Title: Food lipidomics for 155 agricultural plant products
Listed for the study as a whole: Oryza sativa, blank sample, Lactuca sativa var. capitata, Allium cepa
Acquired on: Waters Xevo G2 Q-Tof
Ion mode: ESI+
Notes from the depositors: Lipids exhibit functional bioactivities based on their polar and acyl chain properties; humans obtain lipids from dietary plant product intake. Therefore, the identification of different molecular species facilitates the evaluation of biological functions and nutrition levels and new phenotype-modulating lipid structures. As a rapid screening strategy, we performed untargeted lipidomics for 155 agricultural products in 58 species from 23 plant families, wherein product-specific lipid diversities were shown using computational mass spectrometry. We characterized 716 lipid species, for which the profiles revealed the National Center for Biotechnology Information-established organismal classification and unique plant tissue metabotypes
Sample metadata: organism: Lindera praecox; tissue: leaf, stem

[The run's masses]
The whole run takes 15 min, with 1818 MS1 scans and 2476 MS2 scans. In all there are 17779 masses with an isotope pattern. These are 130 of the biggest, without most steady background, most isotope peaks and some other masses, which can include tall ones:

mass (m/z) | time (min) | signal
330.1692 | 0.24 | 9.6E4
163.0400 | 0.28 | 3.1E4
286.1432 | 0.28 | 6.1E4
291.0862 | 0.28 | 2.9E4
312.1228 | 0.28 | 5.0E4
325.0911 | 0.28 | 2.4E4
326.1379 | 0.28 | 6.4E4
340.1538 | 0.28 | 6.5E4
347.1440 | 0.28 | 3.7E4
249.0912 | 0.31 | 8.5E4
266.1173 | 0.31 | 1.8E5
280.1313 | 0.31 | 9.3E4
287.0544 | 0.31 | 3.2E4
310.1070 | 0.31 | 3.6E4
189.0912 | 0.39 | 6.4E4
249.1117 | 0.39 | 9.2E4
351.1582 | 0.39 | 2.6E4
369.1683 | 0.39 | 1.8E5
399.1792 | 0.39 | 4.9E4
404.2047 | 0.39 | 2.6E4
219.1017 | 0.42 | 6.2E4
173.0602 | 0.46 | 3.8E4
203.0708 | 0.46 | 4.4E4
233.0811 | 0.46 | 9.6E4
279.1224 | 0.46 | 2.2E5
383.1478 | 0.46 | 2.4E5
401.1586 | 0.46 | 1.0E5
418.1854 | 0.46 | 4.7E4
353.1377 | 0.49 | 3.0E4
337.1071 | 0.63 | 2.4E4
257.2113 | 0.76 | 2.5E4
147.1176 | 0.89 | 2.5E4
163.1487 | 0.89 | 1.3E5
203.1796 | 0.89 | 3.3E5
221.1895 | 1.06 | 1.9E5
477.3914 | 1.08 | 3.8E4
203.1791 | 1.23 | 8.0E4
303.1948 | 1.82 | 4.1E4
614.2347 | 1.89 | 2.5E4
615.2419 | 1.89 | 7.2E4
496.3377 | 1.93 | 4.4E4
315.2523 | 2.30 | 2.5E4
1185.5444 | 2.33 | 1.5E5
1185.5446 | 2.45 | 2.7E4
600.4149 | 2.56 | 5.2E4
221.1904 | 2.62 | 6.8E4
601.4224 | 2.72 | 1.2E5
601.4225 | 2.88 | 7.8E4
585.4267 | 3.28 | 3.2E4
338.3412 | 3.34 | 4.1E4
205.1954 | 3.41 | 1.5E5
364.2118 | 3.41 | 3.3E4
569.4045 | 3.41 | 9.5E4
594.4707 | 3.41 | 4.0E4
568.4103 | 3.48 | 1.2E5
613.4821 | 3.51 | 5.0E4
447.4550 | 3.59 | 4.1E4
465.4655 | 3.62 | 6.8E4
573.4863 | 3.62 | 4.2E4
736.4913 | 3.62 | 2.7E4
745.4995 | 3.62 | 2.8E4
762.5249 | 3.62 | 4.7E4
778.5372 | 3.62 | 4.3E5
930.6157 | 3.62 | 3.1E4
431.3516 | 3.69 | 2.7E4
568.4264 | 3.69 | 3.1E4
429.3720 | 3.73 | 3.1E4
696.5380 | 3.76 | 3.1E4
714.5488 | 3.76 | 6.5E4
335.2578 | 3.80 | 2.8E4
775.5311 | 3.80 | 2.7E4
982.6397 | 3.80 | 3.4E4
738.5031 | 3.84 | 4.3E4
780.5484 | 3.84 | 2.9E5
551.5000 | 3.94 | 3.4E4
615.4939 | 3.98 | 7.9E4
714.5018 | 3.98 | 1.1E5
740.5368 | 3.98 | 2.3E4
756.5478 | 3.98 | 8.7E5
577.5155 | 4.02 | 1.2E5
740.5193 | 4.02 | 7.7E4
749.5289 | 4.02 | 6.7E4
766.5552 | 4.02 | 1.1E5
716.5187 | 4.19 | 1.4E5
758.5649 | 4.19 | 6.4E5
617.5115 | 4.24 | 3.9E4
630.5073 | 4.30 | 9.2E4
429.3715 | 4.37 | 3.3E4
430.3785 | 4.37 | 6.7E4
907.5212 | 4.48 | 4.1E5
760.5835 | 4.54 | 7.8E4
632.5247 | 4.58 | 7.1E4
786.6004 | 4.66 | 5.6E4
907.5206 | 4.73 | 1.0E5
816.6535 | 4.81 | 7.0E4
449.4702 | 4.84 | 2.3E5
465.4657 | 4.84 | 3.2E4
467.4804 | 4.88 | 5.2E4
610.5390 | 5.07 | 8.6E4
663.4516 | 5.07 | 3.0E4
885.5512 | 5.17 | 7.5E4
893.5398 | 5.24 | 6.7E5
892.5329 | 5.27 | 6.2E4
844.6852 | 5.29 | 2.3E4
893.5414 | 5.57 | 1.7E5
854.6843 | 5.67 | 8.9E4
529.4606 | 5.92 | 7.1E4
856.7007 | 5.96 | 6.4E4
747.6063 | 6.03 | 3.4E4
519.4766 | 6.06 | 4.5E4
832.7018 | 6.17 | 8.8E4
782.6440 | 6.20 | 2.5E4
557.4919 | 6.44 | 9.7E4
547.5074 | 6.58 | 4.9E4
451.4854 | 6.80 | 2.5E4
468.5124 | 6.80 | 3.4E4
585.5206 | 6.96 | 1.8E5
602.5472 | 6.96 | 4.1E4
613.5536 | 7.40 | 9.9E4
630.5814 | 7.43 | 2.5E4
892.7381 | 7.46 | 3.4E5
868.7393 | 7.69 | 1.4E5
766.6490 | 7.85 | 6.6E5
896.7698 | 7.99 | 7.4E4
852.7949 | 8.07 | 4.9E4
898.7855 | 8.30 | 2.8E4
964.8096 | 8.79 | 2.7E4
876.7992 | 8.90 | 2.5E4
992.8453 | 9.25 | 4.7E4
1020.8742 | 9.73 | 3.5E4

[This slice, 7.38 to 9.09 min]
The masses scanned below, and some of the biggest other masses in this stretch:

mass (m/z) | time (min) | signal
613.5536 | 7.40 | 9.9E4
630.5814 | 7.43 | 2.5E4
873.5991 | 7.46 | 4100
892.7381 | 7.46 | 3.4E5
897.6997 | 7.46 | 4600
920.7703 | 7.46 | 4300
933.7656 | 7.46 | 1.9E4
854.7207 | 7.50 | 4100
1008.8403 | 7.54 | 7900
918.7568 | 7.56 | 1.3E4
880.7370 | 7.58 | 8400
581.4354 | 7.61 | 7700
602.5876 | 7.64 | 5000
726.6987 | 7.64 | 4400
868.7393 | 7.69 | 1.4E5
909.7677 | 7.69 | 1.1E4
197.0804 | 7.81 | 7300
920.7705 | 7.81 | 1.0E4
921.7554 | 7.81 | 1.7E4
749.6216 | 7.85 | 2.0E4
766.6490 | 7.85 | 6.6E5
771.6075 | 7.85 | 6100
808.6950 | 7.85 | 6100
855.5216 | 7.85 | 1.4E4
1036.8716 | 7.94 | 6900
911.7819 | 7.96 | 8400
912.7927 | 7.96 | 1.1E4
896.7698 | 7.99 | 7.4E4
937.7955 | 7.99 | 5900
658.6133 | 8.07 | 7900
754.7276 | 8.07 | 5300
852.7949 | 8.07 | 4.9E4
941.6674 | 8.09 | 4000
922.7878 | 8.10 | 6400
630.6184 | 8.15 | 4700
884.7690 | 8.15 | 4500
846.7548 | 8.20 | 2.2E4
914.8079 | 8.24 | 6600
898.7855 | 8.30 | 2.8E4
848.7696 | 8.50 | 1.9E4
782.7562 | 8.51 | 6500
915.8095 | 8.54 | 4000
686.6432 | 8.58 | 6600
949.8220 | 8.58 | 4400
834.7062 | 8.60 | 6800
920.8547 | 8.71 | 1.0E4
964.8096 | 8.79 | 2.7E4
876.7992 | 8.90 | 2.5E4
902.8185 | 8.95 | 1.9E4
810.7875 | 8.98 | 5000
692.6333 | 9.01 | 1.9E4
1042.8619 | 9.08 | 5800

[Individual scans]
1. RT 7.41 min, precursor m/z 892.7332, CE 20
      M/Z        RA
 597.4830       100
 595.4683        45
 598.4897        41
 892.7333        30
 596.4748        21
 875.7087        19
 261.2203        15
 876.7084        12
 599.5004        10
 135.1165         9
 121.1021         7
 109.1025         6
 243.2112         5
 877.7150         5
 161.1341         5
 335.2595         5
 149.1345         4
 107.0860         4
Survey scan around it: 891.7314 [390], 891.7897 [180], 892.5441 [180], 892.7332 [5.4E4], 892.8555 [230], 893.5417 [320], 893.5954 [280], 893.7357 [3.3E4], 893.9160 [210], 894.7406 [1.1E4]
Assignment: [M+NH4]+ of TG 54:8, C57H94O6 (rule-based lipid annotation). Only the total of carbons and double bonds is known.
Assigned peaks: 892.7333 C57H98NO6+ (precursor) | 876.7084 C56H94NO6+ (CH4 lost) | 875.7087 C57H95O6+ (NH3 lost) | 599.5004 C39H67O4+ | 595.4683 C39H63O4+ | 335.2595 C21H35O3+ | 261.2203 C18H29O+ | 243.2112 C18H27+ | 135.1165 C10H15+ | 107.0860 C8H11+

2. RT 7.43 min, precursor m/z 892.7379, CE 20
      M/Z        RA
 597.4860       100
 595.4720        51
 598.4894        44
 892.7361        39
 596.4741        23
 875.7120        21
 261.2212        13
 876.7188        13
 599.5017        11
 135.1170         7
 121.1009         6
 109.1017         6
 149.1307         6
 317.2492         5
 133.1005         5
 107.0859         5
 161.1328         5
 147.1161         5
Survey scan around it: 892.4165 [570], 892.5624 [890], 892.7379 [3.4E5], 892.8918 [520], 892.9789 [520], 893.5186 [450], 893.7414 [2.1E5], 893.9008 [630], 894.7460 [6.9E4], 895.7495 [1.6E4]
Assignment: triacylglycerol; TG 54:8; C57H94O6; [M+NH4]+.
Assigned peaks: 892.7361 C57H98NO6+ (precursor) | 876.7188 C57H96O6+• | 875.7120 C57H95O6+ (NH3 lost) | 599.5017 C39H67O4+ | 597.4860 C39H65O4+ | 595.4720 C39H63O4+ | 317.2492 C21H33O2+ | 261.2212 C18H29O+ | 161.1328 C12H17+ | 147.1161 C11H15+ | 135.1170 C10H15+ | 133.1005 C10H13+ | 109.1017 C8H13+ | 107.0859 C8H11+

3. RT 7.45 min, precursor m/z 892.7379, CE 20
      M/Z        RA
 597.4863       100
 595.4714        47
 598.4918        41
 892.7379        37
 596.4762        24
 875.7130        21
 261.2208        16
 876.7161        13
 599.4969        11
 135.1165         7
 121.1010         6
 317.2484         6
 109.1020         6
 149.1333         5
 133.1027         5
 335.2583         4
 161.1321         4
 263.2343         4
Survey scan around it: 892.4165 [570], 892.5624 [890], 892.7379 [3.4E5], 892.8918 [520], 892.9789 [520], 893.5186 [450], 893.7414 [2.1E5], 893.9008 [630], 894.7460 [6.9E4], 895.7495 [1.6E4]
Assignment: triacylglycerol; TG 54:8; C57H94O6; [M+NH4]+.
Assigned peaks: 892.7379 C57H98NO6+ (precursor) | 876.7161 C57H96O6+• | 875.7130 C57H95O6+ (NH3 lost) | 597.4863 C39H65O4+ | 596.4762 C39H64O4+• | 595.4714 C39H63O4+ | 335.2583 C21H35O3+ | 317.2484 C21H33O2+ | 261.2208 C18H29O+ | 161.1321 C12H17+ | 149.1333 C11H17+ | 135.1165 C10H15+ | 109.1020 C8H13+

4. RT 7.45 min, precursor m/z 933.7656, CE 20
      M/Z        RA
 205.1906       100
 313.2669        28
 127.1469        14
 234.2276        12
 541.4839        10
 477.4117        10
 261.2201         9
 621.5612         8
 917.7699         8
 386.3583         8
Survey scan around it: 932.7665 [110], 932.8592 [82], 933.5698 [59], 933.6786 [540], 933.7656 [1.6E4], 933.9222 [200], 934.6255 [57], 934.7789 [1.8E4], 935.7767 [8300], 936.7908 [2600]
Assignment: Composition C59H101N2O6+; not identified further. This ion alone may not settle the call. Confidence 0.96.
Assigned peaks: 621.5612 C43H73O2+ | 541.4839 C33H65O5+ | 477.4117 C34H53O+ | 261.2201 C18H29O+ | 205.1906 C10H25N2O2+

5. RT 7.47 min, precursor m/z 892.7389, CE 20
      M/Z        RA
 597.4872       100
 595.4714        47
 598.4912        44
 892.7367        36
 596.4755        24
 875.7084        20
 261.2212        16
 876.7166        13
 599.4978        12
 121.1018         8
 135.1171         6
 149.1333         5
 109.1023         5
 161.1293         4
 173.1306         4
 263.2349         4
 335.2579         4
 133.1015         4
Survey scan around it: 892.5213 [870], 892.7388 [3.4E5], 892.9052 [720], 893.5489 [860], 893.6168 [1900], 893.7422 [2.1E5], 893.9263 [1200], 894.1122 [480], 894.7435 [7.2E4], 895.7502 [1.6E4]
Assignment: triacylglycerol; TG 54:8; C57H94O6; [M+NH4]+.
Assigned peaks: 892.7367 C57H98NO6+ (precursor) | 876.7166 C57H96O6+• | 875.7084 C57H95O6+ (NH3 lost) | 597.4872 C39H65O4+ | 595.4714 C39H63O4+ | 261.2212 C18H29O+ | 149.1333 C11H17+ | 135.1171 C10H15+

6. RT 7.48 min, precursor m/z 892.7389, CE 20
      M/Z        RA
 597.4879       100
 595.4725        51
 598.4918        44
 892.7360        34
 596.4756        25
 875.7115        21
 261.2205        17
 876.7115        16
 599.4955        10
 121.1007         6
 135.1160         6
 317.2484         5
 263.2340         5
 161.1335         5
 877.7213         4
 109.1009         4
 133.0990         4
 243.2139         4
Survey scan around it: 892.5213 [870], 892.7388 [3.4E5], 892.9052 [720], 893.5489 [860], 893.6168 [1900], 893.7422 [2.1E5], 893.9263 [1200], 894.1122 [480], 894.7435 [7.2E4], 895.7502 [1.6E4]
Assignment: [M+NH4]+ of TG 54:8, C57H94O6 (rule-based lipid annotation).
Assigned peaks: 892.7360 C57H98NO6+ (precursor) | 876.7115 C56H94NO6+ (CH4 lost) | 875.7115 C57H95O6+ (NH3 lost) | 597.4879 C39H65O4+ | 595.4725 C39H63O4+ | 317.2484 C21H33O2+ | 261.2205 C18H29O+ | 161.1335 C12H17+ | 135.1160 C10H15+ | 109.1009 C8H13+

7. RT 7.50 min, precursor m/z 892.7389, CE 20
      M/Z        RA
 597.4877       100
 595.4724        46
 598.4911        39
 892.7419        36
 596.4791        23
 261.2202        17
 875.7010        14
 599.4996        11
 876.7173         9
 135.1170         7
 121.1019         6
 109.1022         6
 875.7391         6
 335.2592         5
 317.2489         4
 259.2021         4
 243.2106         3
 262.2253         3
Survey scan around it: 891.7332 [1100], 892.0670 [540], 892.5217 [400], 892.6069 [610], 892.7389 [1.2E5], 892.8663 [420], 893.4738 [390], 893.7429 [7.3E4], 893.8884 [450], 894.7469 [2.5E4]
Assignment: [M+NH4]+ of TG 54:8, C57H94O6 (rule-based lipid annotation).
Assigned peaks: 892.7419 C57H98NO6+ (precursor) | 599.4996 C39H67O4+ | 597.4877 C39H65O4+ | 596.4791 C39H64O4+• | 595.4724 C39H63O4+ | 335.2592 C21H35O3+ | 317.2489 C21H33O2+ | 261.2202 C18H29O+ | 135.1170 C10H15+ | 109.1022 C8H13+

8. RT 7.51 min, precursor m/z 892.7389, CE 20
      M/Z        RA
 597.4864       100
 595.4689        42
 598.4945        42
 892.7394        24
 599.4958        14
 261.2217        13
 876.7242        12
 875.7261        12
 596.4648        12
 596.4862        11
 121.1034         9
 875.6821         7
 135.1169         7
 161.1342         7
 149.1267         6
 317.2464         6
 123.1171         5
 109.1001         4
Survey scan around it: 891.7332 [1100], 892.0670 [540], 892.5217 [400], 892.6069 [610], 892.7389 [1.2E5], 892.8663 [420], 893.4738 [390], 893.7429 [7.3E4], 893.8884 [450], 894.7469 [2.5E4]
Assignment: Lipid: TG 54:8 (C57H94O6, [M+NH4]+).
Assigned peaks: 892.7394 C57H98NO6+ (precursor) | 876.7242 C57H96O6+• | 598.4945 C39H66O4+• | 597.4864 C39H65O4+ | 596.4862 C35H66NO6+ | 596.4648 C38H62NO4+ | 595.4689 C39H63O4+ | 317.2464 C21H33O2+ | 261.2217 C18H29O+ | 135.1169 C10H15+ | 123.1171 C9H15+ | 109.1001 C8H13+

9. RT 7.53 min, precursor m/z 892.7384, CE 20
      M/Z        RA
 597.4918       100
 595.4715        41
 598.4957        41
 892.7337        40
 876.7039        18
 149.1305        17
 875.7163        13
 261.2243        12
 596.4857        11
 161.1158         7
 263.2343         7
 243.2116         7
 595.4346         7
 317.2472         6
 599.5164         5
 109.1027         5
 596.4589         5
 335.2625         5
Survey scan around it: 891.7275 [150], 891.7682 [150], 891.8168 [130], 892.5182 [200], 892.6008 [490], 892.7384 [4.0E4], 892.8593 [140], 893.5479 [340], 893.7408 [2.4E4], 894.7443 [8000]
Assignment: Lipid: TG 54:8 (C57H94O6, [M+NH4]+).
Assigned peaks: 892.7337 C57H98NO6+ (precursor) | 876.7039 C56H94NO6+ (CH4 lost) | 875.7163 C57H95O6+ (NH3 lost) | 599.5164 C43H67O+ | 597.4918 C39H65O4+ | 596.4857 C35H66NO6+ | 595.4715 C39H63O4+ | 595.4346 C38H59O5+ | 317.2472 C21H33O2+ | 243.2116 C18H27+

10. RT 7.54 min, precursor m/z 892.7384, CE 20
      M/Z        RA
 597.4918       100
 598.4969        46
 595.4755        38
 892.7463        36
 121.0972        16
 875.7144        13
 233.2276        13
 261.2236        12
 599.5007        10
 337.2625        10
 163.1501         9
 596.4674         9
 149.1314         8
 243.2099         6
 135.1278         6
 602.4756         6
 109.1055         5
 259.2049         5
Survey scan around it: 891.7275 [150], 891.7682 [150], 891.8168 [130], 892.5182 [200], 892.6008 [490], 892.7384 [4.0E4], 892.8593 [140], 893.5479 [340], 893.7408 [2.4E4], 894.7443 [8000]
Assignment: triacylglycerol; TG 54:8; C57H94O6; [M+NH4]+. Only the total of carbons and double bonds is known.
Assigned peaks: 892.7463 C57H98NO6+ (precursor) | 875.7144 C57H95O6+ (NH3 lost) | 602.4756 C37H64NO5+ | 597.4918 C39H65O4+ | 596.4674 C38H62NO4+ | 595.4755 C39H63O4+ | 259.2049 C18H27O+ | 243.2099 C18H27+ | 233.2276 C17H29+ | 149.1314 C11H17+

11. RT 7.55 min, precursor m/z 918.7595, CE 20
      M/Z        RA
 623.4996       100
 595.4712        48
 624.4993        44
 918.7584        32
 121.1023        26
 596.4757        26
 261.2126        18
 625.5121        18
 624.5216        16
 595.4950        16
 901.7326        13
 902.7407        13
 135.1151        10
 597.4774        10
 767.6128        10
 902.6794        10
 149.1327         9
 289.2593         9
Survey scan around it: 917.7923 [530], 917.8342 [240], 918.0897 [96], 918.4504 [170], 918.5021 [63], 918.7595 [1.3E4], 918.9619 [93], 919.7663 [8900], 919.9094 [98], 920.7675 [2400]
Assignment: Composition C59H100NO6+; not identified further. Confidence 0.96. Likely class: Glycerolipids. A better scan would help confirm this.
Assigned peaks: 918.7584 C59H100NO6+ (precursor) | 902.7407 C59H98O6+• | 901.7326 C59H97O6+ (NH3 lost) | 624.5216 C37H70NO6+ | 624.4993 C40H66NO4+ | 623.4996 C41H67O4+ | 595.4950 C36H67O6+ | 595.4712 C39H63O4+ | 149.1327 C11H17+

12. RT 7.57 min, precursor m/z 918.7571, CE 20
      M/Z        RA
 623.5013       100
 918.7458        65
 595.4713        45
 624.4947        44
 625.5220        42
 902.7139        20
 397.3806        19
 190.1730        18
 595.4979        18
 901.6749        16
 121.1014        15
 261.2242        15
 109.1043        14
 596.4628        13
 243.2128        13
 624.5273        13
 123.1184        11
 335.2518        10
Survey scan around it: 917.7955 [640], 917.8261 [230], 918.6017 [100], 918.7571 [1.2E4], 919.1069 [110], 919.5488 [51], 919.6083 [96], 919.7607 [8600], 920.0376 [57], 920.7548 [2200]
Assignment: Composition C59H100NO6+; not identified further. Confidence 0.94. Likely class: Glycerolipids.
Assigned peaks: 918.7458 C59H100NO6+ (precursor) | 624.5273 C45H68O+• | 624.4947 C40H66NO4+ | 623.5013 C41H67O4+ | 595.4979 C39H65NO3+• | 595.4713 C39H63O4+ | 397.3806 C29H49+

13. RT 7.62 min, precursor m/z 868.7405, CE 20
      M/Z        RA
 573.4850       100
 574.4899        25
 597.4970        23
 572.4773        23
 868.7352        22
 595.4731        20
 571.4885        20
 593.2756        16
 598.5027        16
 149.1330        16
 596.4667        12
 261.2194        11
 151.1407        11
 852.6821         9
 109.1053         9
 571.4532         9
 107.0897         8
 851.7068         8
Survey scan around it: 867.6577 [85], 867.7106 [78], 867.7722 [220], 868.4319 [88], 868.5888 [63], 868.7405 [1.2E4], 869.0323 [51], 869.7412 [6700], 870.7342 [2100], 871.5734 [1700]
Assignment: Composition C55H98NO6+; not identified further. Confidence 0.95. Likely class: Glycerolipids.
Assigned peaks: 868.7352 C55H98NO6+ (precursor) | 851.7068 C55H95O6+ (NH3 lost) | 598.5027 C35H68NO6+ | 596.4667 C38H62NO4+ | 595.4731 C39H63O4+ | 573.4850 C37H65O4+ | 572.4773 C37H64O4+• | 149.1330 C11H17+

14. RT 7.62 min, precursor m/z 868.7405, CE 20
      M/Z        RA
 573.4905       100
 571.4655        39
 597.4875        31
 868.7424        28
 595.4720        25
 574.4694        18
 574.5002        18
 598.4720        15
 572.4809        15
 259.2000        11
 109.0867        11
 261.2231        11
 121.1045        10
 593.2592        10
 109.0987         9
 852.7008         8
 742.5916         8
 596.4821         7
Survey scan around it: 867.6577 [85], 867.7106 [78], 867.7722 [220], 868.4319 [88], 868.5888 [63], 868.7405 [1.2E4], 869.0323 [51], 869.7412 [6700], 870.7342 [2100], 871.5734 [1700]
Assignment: [M+NH4]+ of TG 52:6, C55H94O6 (rule-based lipid annotation).
Assigned peaks: 868.7424 C55H98NO6+ (precursor) | 597.4875 C39H65O4+ | 595.4720 C39H63O4+ | 573.4905 C37H65O4+ | 572.4809 C37H64O4+•

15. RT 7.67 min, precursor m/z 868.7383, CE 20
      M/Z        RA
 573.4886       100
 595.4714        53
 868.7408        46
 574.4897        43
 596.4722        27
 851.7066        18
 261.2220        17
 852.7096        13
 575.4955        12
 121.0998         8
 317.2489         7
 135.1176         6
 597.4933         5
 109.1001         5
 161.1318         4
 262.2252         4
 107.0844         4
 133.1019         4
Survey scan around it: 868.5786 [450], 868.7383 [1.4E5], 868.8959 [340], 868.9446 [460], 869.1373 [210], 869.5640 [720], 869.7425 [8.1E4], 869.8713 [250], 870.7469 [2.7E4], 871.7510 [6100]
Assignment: Lipid: TG 52:6 (C55H94O6, [M+NH4]+).
Assigned peaks: 868.7408 C55H98NO6+ (precursor) | 852.7096 C54H94NO6+ (CH4 lost) | 595.4714 C39H63O4+ | 573.4886 C37H65O4+ | 317.2489 C21H33O2+ | 261.2220 C18H29O+ | 161.1318 C12H17+ | 135.1176 C10H15+

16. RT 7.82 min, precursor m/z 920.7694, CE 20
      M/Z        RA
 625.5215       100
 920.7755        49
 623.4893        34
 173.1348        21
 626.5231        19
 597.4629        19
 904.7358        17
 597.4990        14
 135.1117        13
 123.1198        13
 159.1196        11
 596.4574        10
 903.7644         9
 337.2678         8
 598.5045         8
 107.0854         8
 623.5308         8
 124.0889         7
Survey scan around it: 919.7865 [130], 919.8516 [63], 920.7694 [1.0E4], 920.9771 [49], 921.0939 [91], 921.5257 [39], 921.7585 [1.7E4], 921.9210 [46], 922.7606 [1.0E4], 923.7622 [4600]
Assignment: Composition C59H102NO6+; not identified further. Confidence 1.00. Likely class: Glycerolipids.
Assigned peaks: 920.7755 C59H102NO6+ (precursor) | 904.7358 C58H98NO6+ (CH4 lost) | 625.5215 C41H69O4+ | 623.4893 C40H65NO4+• | 598.5045 C35H68NO6+ | 107.0854 C8H11+

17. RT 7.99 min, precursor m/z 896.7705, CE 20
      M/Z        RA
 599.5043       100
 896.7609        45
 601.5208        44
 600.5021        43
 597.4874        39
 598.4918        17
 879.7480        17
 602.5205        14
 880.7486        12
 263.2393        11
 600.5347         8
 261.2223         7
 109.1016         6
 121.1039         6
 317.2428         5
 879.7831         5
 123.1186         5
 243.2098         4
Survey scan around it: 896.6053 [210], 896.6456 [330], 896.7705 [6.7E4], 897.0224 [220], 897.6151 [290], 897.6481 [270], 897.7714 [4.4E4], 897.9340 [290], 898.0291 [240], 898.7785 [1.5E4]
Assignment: Composition C57H102NO6+; not identified further. Confidence 1.00. Likely class: Glycerolipids.
Assigned peaks: 896.7609 C57H102NO6+ (precursor) | 880.7486 C57H100O6+• | 879.7480 C57H99O6+ (NH3 lost) | 601.5208 C39H69O4+ | 600.5347 C39H70NO3+ | 600.5021 C38H66NO4+ | 599.5043 C39H67O4+ | 597.4874 C39H65O4+ | 261.2223 C18H29O+ | 243.2098 C18H27+ | 109.1016 C8H13+

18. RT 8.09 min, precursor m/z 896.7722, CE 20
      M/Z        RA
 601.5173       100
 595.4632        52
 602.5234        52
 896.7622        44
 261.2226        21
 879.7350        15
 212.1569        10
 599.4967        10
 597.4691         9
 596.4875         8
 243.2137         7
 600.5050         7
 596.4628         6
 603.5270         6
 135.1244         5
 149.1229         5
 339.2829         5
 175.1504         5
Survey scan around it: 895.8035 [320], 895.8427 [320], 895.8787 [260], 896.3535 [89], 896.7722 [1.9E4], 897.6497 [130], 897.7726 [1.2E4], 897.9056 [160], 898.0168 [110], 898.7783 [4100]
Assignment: Composition C57H102NO6+; not identified further. Confidence 0.99. Likely class: Glycerolipids.
Assigned peaks: 896.7622 C57H102NO6+ (precursor) | 602.5234 C39H70O4+• | 601.5173 C39H69O4+ | 596.4875 C35H66NO6+ | 595.4632 C38H61NO4+• | 261.2226 C18H29O+ | 212.1569 C16H20+•

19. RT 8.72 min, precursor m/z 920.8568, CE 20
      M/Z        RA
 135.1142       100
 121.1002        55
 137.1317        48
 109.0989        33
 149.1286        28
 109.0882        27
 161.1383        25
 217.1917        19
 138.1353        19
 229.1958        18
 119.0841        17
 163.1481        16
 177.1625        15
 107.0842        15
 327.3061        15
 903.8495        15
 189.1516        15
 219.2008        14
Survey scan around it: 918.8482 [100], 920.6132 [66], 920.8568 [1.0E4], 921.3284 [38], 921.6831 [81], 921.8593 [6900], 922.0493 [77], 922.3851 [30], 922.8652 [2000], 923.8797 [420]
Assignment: Ion formula probably C58H114NO6+. A better scan would help confirm this. Much of the strong signal is not assigned to this ion.

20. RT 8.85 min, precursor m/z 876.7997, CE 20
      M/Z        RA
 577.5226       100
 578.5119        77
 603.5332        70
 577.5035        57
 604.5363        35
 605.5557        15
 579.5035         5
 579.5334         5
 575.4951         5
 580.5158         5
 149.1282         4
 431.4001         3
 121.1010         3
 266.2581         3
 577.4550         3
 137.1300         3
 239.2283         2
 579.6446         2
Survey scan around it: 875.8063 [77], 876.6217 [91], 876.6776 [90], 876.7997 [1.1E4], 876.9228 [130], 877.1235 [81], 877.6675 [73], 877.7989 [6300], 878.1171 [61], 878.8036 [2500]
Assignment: Composition C55H106NO6+; not identified further. Confidence 0.94. Likely class: Glycerolipids.
Assigned peaks: 603.5332 C39H71O4+ | 579.5334 C37H71O4+ | 578.5119 C36H68NO4+ | 577.5226 C37H69O4+ | 577.5035 C36H67NO4+•

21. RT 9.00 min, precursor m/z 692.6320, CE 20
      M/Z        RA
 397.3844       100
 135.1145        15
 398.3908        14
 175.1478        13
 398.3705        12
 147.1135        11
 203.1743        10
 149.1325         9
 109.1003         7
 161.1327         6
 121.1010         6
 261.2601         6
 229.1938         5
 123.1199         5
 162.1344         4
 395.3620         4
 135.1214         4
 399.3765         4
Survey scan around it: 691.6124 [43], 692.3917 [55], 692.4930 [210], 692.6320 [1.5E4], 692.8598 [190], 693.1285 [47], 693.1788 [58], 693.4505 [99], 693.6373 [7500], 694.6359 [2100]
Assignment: Likely formula C47H78O2 ([M+NH4]+, ion C47H82NO2+). Confidence 0.93. Likely class: Steroids and steroid derivatives.
Assigned peaks: 398.3908 C29H50+• | 397.3844 C29H49+ | 229.1938 C17H25+ | 175.1478 C13H19+ | 161.1327 C12H17+ | 149.1325 C11H17+ | 109.1003 C8H13+
Ranked candidates for C47H78O2 [M+NH4]+: CCCCCC=CCC=CCC=CCCCCC(=O)OC1CCC2(C)C(=CCC3C2CCC2(C)C(C(C)CCC(CC)C(C)C)CCC32)C1, p=46% | other, p=54%

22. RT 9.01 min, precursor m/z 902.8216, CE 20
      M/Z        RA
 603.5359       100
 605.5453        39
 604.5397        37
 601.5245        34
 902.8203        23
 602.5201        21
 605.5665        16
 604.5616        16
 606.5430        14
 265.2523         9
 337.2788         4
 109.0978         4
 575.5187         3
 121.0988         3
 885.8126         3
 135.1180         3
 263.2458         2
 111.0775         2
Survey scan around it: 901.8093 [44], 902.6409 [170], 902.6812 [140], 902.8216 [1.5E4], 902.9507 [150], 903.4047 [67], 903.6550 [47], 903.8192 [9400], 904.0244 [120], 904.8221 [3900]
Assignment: Composition C57H108NO6+; not identified further. Confidence 0.99. Likely class: Glycerolipids.
Assigned peaks: 902.8203 C57H108NO6+ (precursor) | 606.5430 C38H72NO4+ | 603.5359 C39H71O4+ | 265.2523 C18H33O+

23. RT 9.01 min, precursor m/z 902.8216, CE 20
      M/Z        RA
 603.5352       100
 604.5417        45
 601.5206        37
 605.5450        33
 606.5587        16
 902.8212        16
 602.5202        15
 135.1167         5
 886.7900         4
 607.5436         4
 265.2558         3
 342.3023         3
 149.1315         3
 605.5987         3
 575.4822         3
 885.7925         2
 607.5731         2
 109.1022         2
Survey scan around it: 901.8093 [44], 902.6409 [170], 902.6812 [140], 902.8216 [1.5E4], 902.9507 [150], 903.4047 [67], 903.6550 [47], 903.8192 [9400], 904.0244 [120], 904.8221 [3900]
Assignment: Likely formula C57H104O6 ([M+NH4]+, ion C57H108NO6+). Confidence 0.97. Likely class: Glycerolipids.
Assigned peaks: 902.8212 C57H108NO6+ (precursor) | 886.7900 C56H104NO6+ (CH4 lost) | 604.5417 C39H72O4+• | 603.5352 C39H71O4+ | 601.5206 C39H69O4+ | 135.1167 C10H15+

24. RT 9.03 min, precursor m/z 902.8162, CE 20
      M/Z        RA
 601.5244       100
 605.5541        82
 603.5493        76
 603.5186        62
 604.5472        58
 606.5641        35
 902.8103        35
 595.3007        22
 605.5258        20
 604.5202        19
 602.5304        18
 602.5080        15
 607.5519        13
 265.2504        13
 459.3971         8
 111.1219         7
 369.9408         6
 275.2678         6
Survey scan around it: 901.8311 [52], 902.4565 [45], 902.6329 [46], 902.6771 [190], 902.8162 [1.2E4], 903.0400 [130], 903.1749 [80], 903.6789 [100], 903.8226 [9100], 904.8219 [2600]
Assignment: Composition C57H108NO6+; not identified further. Confidence 0.97. Likely class: Glycerolipids.
Assigned peaks: 902.8103 C57H108NO6+ (precursor) | 605.5541 C39H73O4+ | 604.5472 C35H74NO6+ | 603.5186 C38H69NO4+• | 459.3971 C34H51+

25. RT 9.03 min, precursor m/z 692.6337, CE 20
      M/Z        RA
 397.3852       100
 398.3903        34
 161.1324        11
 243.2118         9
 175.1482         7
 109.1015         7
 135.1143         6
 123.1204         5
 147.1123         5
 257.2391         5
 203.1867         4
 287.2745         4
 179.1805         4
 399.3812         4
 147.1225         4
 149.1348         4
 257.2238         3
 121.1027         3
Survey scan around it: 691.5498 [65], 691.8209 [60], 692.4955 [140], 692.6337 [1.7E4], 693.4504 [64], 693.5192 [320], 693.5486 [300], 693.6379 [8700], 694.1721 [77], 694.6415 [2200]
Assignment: Likely formula C47H78O2 ([M+NH4]+, ion C47H82NO2+). Confidence 0.93. Likely class: Steroids and steroid derivatives.
Assigned peaks: 397.3852 C29H49+ | 287.2745 C21H35+ | 243.2118 C18H27+ | 175.1482 C13H19+ | 161.1324 C12H17+ | 109.1015 C8H13+
Ranked candidates for C47H78O2 [M+NH4]+: CCCCCC=CCC=CCC=CCCCCC(=O)OC1CCC2(C)C(=CCC3C2CCC2(C)C(C(C)CCC(CC)C(C)C)CCC32)C1, p=46% | other, p=54%

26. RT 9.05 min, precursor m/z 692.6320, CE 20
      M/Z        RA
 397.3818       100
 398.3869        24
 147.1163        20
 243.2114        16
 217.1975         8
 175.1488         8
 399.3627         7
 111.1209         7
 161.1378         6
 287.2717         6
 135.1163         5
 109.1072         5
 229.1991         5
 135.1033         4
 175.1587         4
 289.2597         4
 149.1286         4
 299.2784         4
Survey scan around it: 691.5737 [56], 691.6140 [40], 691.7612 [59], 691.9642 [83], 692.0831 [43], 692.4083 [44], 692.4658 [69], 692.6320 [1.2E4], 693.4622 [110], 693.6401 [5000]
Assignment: Likely formula C47H78O2 ([M+NH4]+, ion C47H82NO2+). Confidence 0.92. Likely class: Steroids and steroid derivatives.
Assigned peaks: 399.3627 C28H47O+ | 397.3818 C29H49+ | 287.2717 C21H35+ | 243.2114 C18H27+ | 175.1488 C13H19+ | 147.1163 C11H15+ | 135.1163 C10H15+
Ranked candidates for C47H78O2 [M+NH4]+: CCCCCC=CCC=CCC=CCCCCC(=O)OC1CCC2(C)C(=CCC3C2CCC2(C)C(C(C)CCC(CC)C(C)C)CCC32)C1, p=46% | other, p=54%

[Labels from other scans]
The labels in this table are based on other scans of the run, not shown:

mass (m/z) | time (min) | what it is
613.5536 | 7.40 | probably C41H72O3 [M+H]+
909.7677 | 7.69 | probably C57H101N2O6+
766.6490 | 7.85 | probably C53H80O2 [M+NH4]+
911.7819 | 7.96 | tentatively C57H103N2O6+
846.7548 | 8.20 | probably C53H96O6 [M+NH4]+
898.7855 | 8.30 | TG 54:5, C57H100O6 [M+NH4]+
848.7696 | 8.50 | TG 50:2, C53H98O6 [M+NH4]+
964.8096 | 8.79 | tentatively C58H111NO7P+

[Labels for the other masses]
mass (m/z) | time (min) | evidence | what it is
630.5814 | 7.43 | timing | probably [M+NH4]+ of the molecule that gives 613.5536 (C41H72O3)
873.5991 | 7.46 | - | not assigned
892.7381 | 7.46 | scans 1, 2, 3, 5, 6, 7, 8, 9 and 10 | TG 54:8, C57H94O6 [M+NH4]+
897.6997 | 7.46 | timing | probably [M+Na]+ of the molecule that gives 892.7381 (TG 54:8)
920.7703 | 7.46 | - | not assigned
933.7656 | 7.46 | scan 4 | probably C59H101N2O6+
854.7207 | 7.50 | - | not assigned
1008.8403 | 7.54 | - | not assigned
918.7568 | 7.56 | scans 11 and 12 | probably C59H100NO6+
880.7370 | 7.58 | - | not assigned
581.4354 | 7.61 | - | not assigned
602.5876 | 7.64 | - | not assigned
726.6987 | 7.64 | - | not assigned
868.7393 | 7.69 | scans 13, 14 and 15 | TG 52:6, C55H94O6 [M+NH4]+
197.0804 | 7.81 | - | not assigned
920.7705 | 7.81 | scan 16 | C59H102NO6+
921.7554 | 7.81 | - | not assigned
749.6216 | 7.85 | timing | probably [M+H]+ of the molecule that gives 766.6490 (C53H80O2)
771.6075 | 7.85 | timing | probably [M+Na]+ of the molecule that gives 766.6490 (C53H80O2)
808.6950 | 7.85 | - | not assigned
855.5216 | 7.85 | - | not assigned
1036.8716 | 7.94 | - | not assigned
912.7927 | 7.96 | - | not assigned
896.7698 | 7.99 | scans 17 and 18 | C57H102NO6+
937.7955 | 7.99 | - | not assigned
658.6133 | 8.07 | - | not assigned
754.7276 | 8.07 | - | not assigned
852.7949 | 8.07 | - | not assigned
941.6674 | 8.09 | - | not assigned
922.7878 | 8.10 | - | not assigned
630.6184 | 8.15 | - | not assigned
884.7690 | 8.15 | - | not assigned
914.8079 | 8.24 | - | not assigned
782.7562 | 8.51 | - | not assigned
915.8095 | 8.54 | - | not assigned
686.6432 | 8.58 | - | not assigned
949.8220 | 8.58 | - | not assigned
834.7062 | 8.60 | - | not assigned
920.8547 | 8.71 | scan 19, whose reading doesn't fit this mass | not assigned
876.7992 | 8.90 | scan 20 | C55H106NO6+
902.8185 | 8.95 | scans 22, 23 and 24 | probably C57H104O6 [M+NH4]+
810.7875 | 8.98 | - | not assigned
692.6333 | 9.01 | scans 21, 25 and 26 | probably C47H78O2 [M+NH4]+
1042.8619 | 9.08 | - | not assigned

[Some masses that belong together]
- At 7.40 min, 2 masses probably come from one molecule, C41H72O3: 613.5536 [M+H]+ and 630.5814 [M+NH4]+.
- At 7.46 min, 2 masses probably come from one molecule, TG 54:8 (C57H94O6): 892.7381 [M+NH4]+ and 897.6997 [M+Na]+.
- At 7.85 min, 3 masses probably come from one molecule, C53H80O2: 766.6490 [M+NH4]+, 749.6216 [M+H]+ and 771.6075 [M+Na]+.